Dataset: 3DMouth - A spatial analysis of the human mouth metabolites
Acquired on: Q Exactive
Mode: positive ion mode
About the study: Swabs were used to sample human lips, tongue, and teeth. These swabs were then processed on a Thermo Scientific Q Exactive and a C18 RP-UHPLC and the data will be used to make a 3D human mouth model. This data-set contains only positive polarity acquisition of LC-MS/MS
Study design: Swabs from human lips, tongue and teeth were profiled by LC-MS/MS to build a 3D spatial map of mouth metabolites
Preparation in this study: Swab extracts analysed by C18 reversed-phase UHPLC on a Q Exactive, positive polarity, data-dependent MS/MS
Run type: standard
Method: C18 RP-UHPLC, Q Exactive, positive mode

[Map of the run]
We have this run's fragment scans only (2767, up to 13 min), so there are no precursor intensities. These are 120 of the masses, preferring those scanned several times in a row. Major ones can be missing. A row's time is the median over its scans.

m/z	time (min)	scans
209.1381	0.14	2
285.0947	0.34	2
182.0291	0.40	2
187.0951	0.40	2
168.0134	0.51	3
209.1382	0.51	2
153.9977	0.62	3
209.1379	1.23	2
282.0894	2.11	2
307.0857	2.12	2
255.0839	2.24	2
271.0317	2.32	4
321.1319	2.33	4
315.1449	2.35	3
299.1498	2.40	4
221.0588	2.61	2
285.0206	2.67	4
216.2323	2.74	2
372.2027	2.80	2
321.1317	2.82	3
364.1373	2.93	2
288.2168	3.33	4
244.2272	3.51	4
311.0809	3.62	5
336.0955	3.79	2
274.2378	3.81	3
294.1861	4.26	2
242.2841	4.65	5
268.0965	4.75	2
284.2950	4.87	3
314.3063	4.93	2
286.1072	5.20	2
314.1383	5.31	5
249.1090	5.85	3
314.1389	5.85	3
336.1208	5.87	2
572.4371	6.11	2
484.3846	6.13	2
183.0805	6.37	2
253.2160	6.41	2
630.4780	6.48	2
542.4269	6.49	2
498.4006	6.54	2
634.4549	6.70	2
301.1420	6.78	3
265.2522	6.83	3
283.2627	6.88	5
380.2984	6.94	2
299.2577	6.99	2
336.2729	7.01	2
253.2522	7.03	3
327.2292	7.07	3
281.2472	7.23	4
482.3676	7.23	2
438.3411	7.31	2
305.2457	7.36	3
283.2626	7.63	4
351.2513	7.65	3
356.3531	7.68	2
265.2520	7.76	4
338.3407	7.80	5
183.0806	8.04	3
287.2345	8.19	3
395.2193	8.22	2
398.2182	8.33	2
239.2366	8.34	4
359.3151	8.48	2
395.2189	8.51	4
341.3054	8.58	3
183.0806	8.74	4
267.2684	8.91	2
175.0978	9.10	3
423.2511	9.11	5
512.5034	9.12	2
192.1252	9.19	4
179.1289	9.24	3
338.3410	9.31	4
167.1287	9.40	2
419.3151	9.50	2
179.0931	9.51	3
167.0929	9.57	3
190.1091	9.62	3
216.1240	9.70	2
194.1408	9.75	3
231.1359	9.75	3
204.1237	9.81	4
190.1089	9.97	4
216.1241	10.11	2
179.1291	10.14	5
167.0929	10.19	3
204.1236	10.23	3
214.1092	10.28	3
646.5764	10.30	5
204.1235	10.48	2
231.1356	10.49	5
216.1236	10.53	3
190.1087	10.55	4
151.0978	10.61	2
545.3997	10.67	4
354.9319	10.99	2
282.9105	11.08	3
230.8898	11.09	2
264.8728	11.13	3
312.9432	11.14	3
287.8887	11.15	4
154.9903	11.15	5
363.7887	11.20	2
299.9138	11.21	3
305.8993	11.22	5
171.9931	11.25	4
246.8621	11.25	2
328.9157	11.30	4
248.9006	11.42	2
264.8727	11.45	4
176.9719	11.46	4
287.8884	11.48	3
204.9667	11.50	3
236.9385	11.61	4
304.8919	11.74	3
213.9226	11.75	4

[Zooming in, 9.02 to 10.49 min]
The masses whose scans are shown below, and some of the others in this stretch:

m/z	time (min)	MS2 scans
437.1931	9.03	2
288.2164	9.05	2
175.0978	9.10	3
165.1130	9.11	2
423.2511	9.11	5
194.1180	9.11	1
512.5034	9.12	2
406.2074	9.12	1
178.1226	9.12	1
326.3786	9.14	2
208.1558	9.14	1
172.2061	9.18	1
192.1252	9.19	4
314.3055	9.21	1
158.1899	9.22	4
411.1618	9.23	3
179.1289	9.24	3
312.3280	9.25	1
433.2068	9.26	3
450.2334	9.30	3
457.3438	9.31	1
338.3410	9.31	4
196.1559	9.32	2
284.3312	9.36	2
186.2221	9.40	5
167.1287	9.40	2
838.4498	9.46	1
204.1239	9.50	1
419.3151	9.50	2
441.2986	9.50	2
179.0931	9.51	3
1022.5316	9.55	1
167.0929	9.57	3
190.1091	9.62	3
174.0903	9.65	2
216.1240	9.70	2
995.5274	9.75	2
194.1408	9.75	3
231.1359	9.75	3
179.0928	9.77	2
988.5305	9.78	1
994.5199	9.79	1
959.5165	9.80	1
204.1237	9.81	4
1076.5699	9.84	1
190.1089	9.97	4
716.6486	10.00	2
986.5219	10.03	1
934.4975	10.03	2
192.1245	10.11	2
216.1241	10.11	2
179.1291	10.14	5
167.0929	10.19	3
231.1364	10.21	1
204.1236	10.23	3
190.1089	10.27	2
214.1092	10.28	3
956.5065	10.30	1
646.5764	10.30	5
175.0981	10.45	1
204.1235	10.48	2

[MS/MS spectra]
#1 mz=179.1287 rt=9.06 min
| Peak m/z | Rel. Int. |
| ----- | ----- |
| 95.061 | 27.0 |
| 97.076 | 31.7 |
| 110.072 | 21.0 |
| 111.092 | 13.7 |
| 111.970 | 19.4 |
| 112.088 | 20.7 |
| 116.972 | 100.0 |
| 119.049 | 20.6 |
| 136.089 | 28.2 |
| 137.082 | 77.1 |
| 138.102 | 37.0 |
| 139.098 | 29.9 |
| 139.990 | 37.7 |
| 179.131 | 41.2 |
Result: Best ion formula, uncertain: C9H15N4+. Confidence 0.57.
Annotated peaks:
179.131: C9H15N4+ precursor
139.098: C6H11N4+
138.102: C7H12N3+
137.082: C6H9N4+
136.089: C7H10N3+
112.088: C5H10N3+
111.092: C6H11N2+
110.072: C5H8N3+
97.076: C5H9N2+
95.061: C5H7N2+

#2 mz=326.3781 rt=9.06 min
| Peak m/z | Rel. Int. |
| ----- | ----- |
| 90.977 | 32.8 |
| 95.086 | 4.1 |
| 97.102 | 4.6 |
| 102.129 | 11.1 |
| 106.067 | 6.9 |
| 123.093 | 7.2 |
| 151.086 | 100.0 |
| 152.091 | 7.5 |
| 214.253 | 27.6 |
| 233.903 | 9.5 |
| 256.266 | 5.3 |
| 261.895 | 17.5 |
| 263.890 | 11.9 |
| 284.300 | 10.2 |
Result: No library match. No formula scored well. Small ions: 123.093 C7H11N2+, 106.067 C7H8N+, 102.129 C6H16N+.

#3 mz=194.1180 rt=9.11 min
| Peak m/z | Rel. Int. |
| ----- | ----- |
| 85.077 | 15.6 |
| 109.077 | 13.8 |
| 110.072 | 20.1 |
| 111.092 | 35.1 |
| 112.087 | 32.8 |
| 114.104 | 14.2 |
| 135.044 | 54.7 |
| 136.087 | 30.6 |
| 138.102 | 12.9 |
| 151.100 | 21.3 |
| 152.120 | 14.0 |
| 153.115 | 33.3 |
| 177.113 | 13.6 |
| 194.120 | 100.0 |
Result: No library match. No formula scored well. Losses from the precursor: C3H9N to 135.044. Small ions: 85.077 C4H9N2+.

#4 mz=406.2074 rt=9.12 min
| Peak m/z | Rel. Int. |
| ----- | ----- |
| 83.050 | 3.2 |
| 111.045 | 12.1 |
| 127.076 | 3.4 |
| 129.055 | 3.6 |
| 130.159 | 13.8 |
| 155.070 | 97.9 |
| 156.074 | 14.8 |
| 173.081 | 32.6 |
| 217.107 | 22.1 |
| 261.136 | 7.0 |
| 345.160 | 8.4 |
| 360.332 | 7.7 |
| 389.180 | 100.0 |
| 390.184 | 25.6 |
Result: [M+NH4]+ of C18H28O9; a weak lead is 1,4,7,14,17-pentaoxacyclotricosane-8,13,18,23-tetrone, O=C1CCCCC(=O)OCCOC(=O)CCCCC(=O)OCCOCCO1 or something close to it. Confidence 0.53. Likely class: Carboxylic acids and derivatives.
Annotated peaks:
389.180: C18H29O9+
261.136: C12H21O6+
217.107: C10H17O5+
173.081: C8H13O4+
155.070: C8H11O3+
111.045: C6H7O2+
Chance of each structure for C18H28O9 [M+NH4]+:
1,4,7,14,17-pentaoxacyclotricosane-8,13,18,23-tetrone, O=C1CCCCC(=O)OCCOC(=O)CCCCC(=O)OCCOCCO1: 0.38
something else: 0.62

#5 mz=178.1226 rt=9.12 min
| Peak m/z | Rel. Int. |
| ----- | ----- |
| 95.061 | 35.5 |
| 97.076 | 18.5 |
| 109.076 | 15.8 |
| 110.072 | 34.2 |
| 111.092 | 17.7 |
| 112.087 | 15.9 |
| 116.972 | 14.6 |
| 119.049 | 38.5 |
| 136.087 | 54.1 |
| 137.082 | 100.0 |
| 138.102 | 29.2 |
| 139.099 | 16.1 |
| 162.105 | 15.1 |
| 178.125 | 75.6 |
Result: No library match. No formula scored well. Losses from the precursor: C3H9N to 119.049. Small ions: 109.076 C6H9N2+.

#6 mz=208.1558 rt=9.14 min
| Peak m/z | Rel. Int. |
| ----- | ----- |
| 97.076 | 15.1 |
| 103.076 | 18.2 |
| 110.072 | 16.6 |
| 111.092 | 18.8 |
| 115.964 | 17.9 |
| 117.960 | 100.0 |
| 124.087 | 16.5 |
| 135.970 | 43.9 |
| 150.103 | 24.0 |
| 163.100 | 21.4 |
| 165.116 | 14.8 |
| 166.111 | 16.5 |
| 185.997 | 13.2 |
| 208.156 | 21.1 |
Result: Best ion formula, uncertain: C10H18N5+. This scan alone may not settle the call. Confidence 0.76.
Annotated peaks:
208.156: C10H18N5+ precursor
166.111: C7H12N5+
165.116: C8H13N4+
163.100: C8H11N4+
150.103: C8H12N3+
124.087: C6H10N3+
111.092: C6H11N2+
110.072: C5H8N3+
97.076: C5H9N2+

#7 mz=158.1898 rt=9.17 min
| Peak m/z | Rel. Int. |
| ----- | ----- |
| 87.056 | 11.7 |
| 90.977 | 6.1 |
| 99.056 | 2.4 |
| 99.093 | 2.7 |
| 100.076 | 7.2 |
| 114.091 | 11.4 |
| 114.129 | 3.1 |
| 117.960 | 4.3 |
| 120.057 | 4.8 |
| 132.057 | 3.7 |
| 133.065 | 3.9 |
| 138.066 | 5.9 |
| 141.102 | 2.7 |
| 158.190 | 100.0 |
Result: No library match. No formula scored well.

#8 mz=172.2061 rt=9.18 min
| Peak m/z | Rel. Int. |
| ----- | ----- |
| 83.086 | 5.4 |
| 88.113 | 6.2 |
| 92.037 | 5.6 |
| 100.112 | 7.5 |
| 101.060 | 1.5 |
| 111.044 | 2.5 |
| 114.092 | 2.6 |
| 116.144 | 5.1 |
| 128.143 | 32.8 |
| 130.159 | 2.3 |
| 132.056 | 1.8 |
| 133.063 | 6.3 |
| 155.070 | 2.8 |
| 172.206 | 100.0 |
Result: Ion C11H26N+, likely [M+H]+ of C11H25N; structure open. Confidence 0.82. Likely class: Organonitrogen compounds.
Annotated peaks:
172.206: C11H26N+ precursor
130.159: C8H20N+
128.143: C8H18N+
116.144: C7H18N+
100.112: C6H14N+
88.113: C5H14N+
83.086: C6H11+

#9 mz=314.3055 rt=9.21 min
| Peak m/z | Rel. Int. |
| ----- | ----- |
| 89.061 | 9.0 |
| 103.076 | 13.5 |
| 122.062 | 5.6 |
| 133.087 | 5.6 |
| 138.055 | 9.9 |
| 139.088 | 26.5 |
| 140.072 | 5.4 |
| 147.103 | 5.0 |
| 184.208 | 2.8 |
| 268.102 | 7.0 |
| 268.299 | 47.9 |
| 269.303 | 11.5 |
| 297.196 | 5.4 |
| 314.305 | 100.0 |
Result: Ion formula C19H40NO2+; adduct and structure open. This scan alone may not settle the call.

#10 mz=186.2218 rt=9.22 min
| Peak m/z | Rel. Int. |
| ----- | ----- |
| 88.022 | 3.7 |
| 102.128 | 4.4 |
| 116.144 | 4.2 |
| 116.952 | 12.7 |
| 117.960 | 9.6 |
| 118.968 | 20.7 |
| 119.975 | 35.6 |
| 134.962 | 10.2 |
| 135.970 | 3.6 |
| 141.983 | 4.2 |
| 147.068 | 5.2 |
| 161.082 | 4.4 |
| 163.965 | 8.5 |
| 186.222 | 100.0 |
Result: Ion formula C12H28N+; adduct and structure open. Possibly formed in the source.

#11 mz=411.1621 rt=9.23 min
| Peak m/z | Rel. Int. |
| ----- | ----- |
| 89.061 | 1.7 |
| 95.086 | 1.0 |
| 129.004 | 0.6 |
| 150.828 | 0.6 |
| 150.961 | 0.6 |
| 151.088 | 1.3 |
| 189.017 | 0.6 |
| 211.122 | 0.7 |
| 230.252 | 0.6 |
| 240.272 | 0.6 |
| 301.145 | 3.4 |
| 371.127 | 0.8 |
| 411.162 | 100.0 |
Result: Ion formula C18H28NaO9+; adduct and structure open. Another ion of the same compound would help confirm this.

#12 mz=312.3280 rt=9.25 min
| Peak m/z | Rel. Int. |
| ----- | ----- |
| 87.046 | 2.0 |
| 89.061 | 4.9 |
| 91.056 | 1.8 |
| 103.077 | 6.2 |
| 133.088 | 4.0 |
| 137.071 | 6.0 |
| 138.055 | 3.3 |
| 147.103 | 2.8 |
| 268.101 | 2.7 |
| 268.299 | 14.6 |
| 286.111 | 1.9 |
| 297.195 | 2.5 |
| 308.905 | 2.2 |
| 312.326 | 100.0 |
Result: Ion C20H42NO+, likely [M+H]+ of C20H41NO; structure open.

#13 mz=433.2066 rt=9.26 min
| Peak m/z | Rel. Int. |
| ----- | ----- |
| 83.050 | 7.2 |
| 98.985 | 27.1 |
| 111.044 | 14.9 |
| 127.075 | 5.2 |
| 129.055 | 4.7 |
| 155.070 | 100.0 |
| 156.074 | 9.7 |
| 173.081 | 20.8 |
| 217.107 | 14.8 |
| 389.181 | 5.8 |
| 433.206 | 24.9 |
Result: Tentatively 1,4,7,14,17,20-hexaoxacyclohexacosane-8,13,21,26-tetrone, O=C1CCCCC(=O)OCCOCCOC(=O)CCCCC(=O)OCCOCCO1 (C20H32O10, [M+H]+). Confidence 0.66.
Annotated peaks:
433.206: C20H33O10+ precursor
389.181: C18H29O9+
217.107: C10H17O5+
173.081: C8H13O4+
155.070: C8H11O3+
129.055: C6H9O3+
127.075: C7H11O2+
111.044: C6H7O2+
83.050: C5H7O+
Chance of each structure for C20H32O10 [M+H]+:
1,4,7,14,17,20-hexaoxacyclohexacosane-8,13,21,26-tetrone, O=C1CCCCC(=O)OCCOCCOC(=O)CCCCC(=O)OCCOCCO1: 0.66
something else: 0.34

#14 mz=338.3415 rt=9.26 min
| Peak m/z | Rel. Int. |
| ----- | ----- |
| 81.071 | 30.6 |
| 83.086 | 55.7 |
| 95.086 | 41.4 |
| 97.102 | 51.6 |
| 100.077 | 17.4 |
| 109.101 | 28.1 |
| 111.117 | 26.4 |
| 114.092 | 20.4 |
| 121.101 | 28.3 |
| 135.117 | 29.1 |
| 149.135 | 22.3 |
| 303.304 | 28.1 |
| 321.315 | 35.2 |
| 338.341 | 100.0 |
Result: Ion C22H44NO+, likely [M+H]+ of C22H43NO; structure open. Confidence 0.97. Likely class: Fatty Acyls.
Annotated peaks:
338.341: C22H44NO+ precursor
321.315: C22H41O+
303.304: C22H39+
149.135: C11H17+
135.117: C10H15+
121.101: C9H13+
114.092: C6H12NO+
111.117: C8H15+
109.101: C8H13+
100.077: C5H10NO+
97.102: C7H13+
95.086: C7H11+
83.086: C6H11+
81.071: C6H9+

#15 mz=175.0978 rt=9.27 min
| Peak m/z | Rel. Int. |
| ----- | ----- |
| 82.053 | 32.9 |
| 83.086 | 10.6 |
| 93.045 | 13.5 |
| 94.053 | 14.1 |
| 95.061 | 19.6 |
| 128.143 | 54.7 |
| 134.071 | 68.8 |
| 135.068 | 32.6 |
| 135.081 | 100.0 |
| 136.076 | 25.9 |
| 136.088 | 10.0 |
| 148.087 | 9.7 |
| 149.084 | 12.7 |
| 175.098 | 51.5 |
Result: Best ion formula, uncertain: C9H11N4+. This scan alone may not settle the call. Confidence 0.90.
Annotated peaks:
175.098: C9H11N4+ precursor
149.084: C7H9N4+
148.087: C8H10N3+
136.088: C7H10N3+
135.068: C6H7N4+
134.071: C7H8N3+
95.061: C5H7N2+
93.045: C5H5N2+

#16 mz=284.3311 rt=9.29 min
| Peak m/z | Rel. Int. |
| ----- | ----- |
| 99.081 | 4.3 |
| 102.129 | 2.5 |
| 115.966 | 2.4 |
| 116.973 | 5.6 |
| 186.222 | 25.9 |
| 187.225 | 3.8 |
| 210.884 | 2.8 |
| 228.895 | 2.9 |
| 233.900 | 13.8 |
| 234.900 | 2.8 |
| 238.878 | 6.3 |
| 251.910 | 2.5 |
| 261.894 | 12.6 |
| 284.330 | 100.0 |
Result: Best ion formula, uncertain: C19H42N+. This scan alone may not settle the call.

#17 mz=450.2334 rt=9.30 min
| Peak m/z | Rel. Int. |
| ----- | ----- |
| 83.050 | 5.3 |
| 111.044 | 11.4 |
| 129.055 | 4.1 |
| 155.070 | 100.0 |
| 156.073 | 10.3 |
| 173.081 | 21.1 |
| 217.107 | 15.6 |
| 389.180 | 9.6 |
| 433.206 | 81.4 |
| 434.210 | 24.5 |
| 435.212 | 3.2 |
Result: [M+NH4]+ of C20H32O10, probably 1,4,7,14,17,20-hexaoxacyclohexacosane-8,13,21,26-tetrone, O=C1CCCCC(=O)OCCOCCOC(=O)CCCCC(=O)OCCOCCO1. Confidence 0.74. Likely class: Carboxylic acids and derivatives.
Annotated peaks:
433.206: C20H33O10+
389.180: C18H29O9+
217.107: C10H17O5+
173.081: C8H13O4+
155.070: C8H11O3+
129.055: C6H9O3+
111.044: C6H7O2+
83.050: C5H7O+
Chance of each structure for C20H32O10 [M+NH4]+:
1,4,7,14,17,20-hexaoxacyclohexacosane-8,13,21,26-tetrone, O=C1CCCCC(=O)OCCOCCOC(=O)CCCCC(=O)OCCOCCO1: 0.74
something else: 0.26

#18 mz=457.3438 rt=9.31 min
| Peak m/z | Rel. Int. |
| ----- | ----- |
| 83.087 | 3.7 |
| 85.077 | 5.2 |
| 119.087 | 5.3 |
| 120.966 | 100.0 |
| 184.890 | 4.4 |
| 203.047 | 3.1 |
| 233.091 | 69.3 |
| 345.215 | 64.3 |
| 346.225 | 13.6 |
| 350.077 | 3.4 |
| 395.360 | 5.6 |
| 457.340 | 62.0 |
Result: [M+Na]+ of C24H51O4P, probably Tris(2-ethylhexyl)phosphate, CCCCC(CC)COP(=O)(OCC(CC)CCCC)OCC(CC)CCCC. Confidence 0.83.
Annotated peaks:
457.340: C24H51NaO4P+ precursor
345.215: C16H35NaO4P+
233.091: C8H19NaO4P+
119.087: C9H11+
Chance of each structure for C24H51O4P [M+Na]+:
Tris(2-ethylhexyl)phosphate, CCCCC(CC)COP(=O)(OCC(CC)CCCC)OCC(CC)CCCC: 0.83
trioctyl phosphate, CCCCCCCCOP(=O)(OCCCCCCCC)OCCCCCCCC: 0.05
something else: 0.12

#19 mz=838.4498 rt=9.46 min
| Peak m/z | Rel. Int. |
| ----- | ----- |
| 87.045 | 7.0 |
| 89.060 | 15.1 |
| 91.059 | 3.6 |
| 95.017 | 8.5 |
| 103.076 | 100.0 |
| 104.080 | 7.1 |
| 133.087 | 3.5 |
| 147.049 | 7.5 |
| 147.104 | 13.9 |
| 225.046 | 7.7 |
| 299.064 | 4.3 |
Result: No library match. No formula scored well. Small ions: 89.060 C4H9O2+, 87.045 C4H7O2+.

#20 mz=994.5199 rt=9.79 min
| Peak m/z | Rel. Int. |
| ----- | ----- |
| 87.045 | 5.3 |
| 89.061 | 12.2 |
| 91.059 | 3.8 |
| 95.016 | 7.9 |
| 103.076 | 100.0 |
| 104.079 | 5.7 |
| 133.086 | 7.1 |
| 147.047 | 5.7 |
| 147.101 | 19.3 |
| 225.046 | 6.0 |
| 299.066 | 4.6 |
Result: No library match. No formula scored well. Small ions: 89.061 C4H9O2+, 87.045 C4H7O2+.

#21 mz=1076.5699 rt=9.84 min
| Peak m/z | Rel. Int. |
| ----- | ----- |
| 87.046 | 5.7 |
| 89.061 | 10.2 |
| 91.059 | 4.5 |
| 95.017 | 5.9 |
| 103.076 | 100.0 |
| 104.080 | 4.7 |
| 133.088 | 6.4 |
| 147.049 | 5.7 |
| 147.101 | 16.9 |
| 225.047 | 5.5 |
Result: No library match. No formula scored well. Small ions: 89.061 C4H9O2+, 87.046 C4H7O2+.

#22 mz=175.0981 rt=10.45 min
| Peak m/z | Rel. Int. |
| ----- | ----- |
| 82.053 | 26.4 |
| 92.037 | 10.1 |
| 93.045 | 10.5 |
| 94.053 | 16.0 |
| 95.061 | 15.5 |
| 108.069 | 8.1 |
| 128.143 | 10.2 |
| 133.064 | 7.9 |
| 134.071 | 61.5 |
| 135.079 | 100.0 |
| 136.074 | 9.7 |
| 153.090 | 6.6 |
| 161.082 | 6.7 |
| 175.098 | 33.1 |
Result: Ion formula C9H11N4+; adduct and structure open. Confidence 0.92.
Annotated peaks:
175.098: C9H11N4+ precursor
161.082: C8H9N4+
134.071: C7H8N3+
95.061: C5H7N2+
93.045: C5H5N2+

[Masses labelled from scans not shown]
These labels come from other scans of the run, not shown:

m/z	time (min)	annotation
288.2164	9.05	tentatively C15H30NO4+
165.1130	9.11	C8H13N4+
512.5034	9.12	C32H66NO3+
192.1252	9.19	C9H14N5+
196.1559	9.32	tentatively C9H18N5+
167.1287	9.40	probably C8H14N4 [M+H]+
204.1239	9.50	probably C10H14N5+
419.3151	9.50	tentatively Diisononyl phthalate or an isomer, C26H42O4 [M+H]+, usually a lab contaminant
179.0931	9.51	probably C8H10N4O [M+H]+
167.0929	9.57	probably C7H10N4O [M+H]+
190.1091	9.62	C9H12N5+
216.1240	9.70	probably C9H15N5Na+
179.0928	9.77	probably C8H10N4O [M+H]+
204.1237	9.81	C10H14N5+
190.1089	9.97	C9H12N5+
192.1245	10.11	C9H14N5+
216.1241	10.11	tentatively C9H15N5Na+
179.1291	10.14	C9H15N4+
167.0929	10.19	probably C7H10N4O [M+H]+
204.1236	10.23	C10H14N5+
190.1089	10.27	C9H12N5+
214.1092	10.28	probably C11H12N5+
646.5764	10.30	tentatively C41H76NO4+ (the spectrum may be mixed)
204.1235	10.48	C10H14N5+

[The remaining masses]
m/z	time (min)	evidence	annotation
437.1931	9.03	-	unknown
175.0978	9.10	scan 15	tentatively C9H11N4+
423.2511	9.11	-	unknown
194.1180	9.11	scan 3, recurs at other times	unknown (perhaps background, or a peak's tail)
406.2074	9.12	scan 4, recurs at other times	tentatively 1,4,7,14,17-pentaoxacyclotricosane-8,13,18,23-tetrone or an isomer, C18H28O9 [M+NH4]+, usually a lab contaminant (perhaps background, or a peak's tail)
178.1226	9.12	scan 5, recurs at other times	unknown (perhaps background, or a peak's tail)
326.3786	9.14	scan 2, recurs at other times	unknown (perhaps background, or a peak's tail)
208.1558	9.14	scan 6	tentatively C10H18N5+
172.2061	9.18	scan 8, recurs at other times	probably C11H25N [M+H]+ (perhaps background, or a peak's tail)
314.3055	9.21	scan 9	probably C19H40NO2+
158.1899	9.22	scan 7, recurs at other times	unknown (perhaps background, or a peak's tail)
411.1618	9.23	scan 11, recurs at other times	probably C18H28NaO9+ (perhaps background, or a peak's tail)
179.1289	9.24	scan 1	tentatively C9H15N4+
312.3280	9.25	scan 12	probably C20H41NO [M+H]+
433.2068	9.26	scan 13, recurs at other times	tentatively 1,4,7,14,17,20-hexaoxacyclohexacosane-8,13,21,26-tetrone, C20H32O10 [M+H]+, usually a lab contaminant (perhaps background, or a peak's tail)
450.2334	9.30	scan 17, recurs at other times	likely 1,4,7,14,17,20-hexaoxacyclohexacosane-8,13,21,26-tetrone, C20H32O10 [M+NH4]+, usually a lab contaminant (perhaps background, or a peak's tail)
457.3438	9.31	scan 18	likely Tris(2-ethylhexyl)phosphate, C24H51O4P [M+Na]+, usually a lab contaminant
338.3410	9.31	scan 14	probably C22H43NO [M+H]+
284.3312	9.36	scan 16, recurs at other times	tentatively C19H42N+ (perhaps background, or a peak's tail)
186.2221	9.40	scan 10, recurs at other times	probably C12H28N+ (perhaps background, or a peak's tail)
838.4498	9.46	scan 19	unknown
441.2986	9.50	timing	probably [M+Na]+ of the molecule that gives 419.3151 (tentatively Diisononyl phthalate or an isomer), usually a lab contaminant
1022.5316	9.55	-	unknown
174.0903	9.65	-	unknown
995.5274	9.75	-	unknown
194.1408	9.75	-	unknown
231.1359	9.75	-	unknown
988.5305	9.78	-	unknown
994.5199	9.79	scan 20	unknown
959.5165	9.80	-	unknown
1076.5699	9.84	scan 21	unknown
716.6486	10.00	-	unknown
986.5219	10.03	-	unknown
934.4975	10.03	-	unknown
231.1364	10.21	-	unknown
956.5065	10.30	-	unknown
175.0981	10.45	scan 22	C9H11N4+

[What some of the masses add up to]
- At 9.50 min, 2 masses probably come from one molecule, tentatively Diisononyl phthalate or an isomer (C26H42O4), usually a lab contaminant: 419.3151 [M+H]+ and 441.2986 [M+Na]+.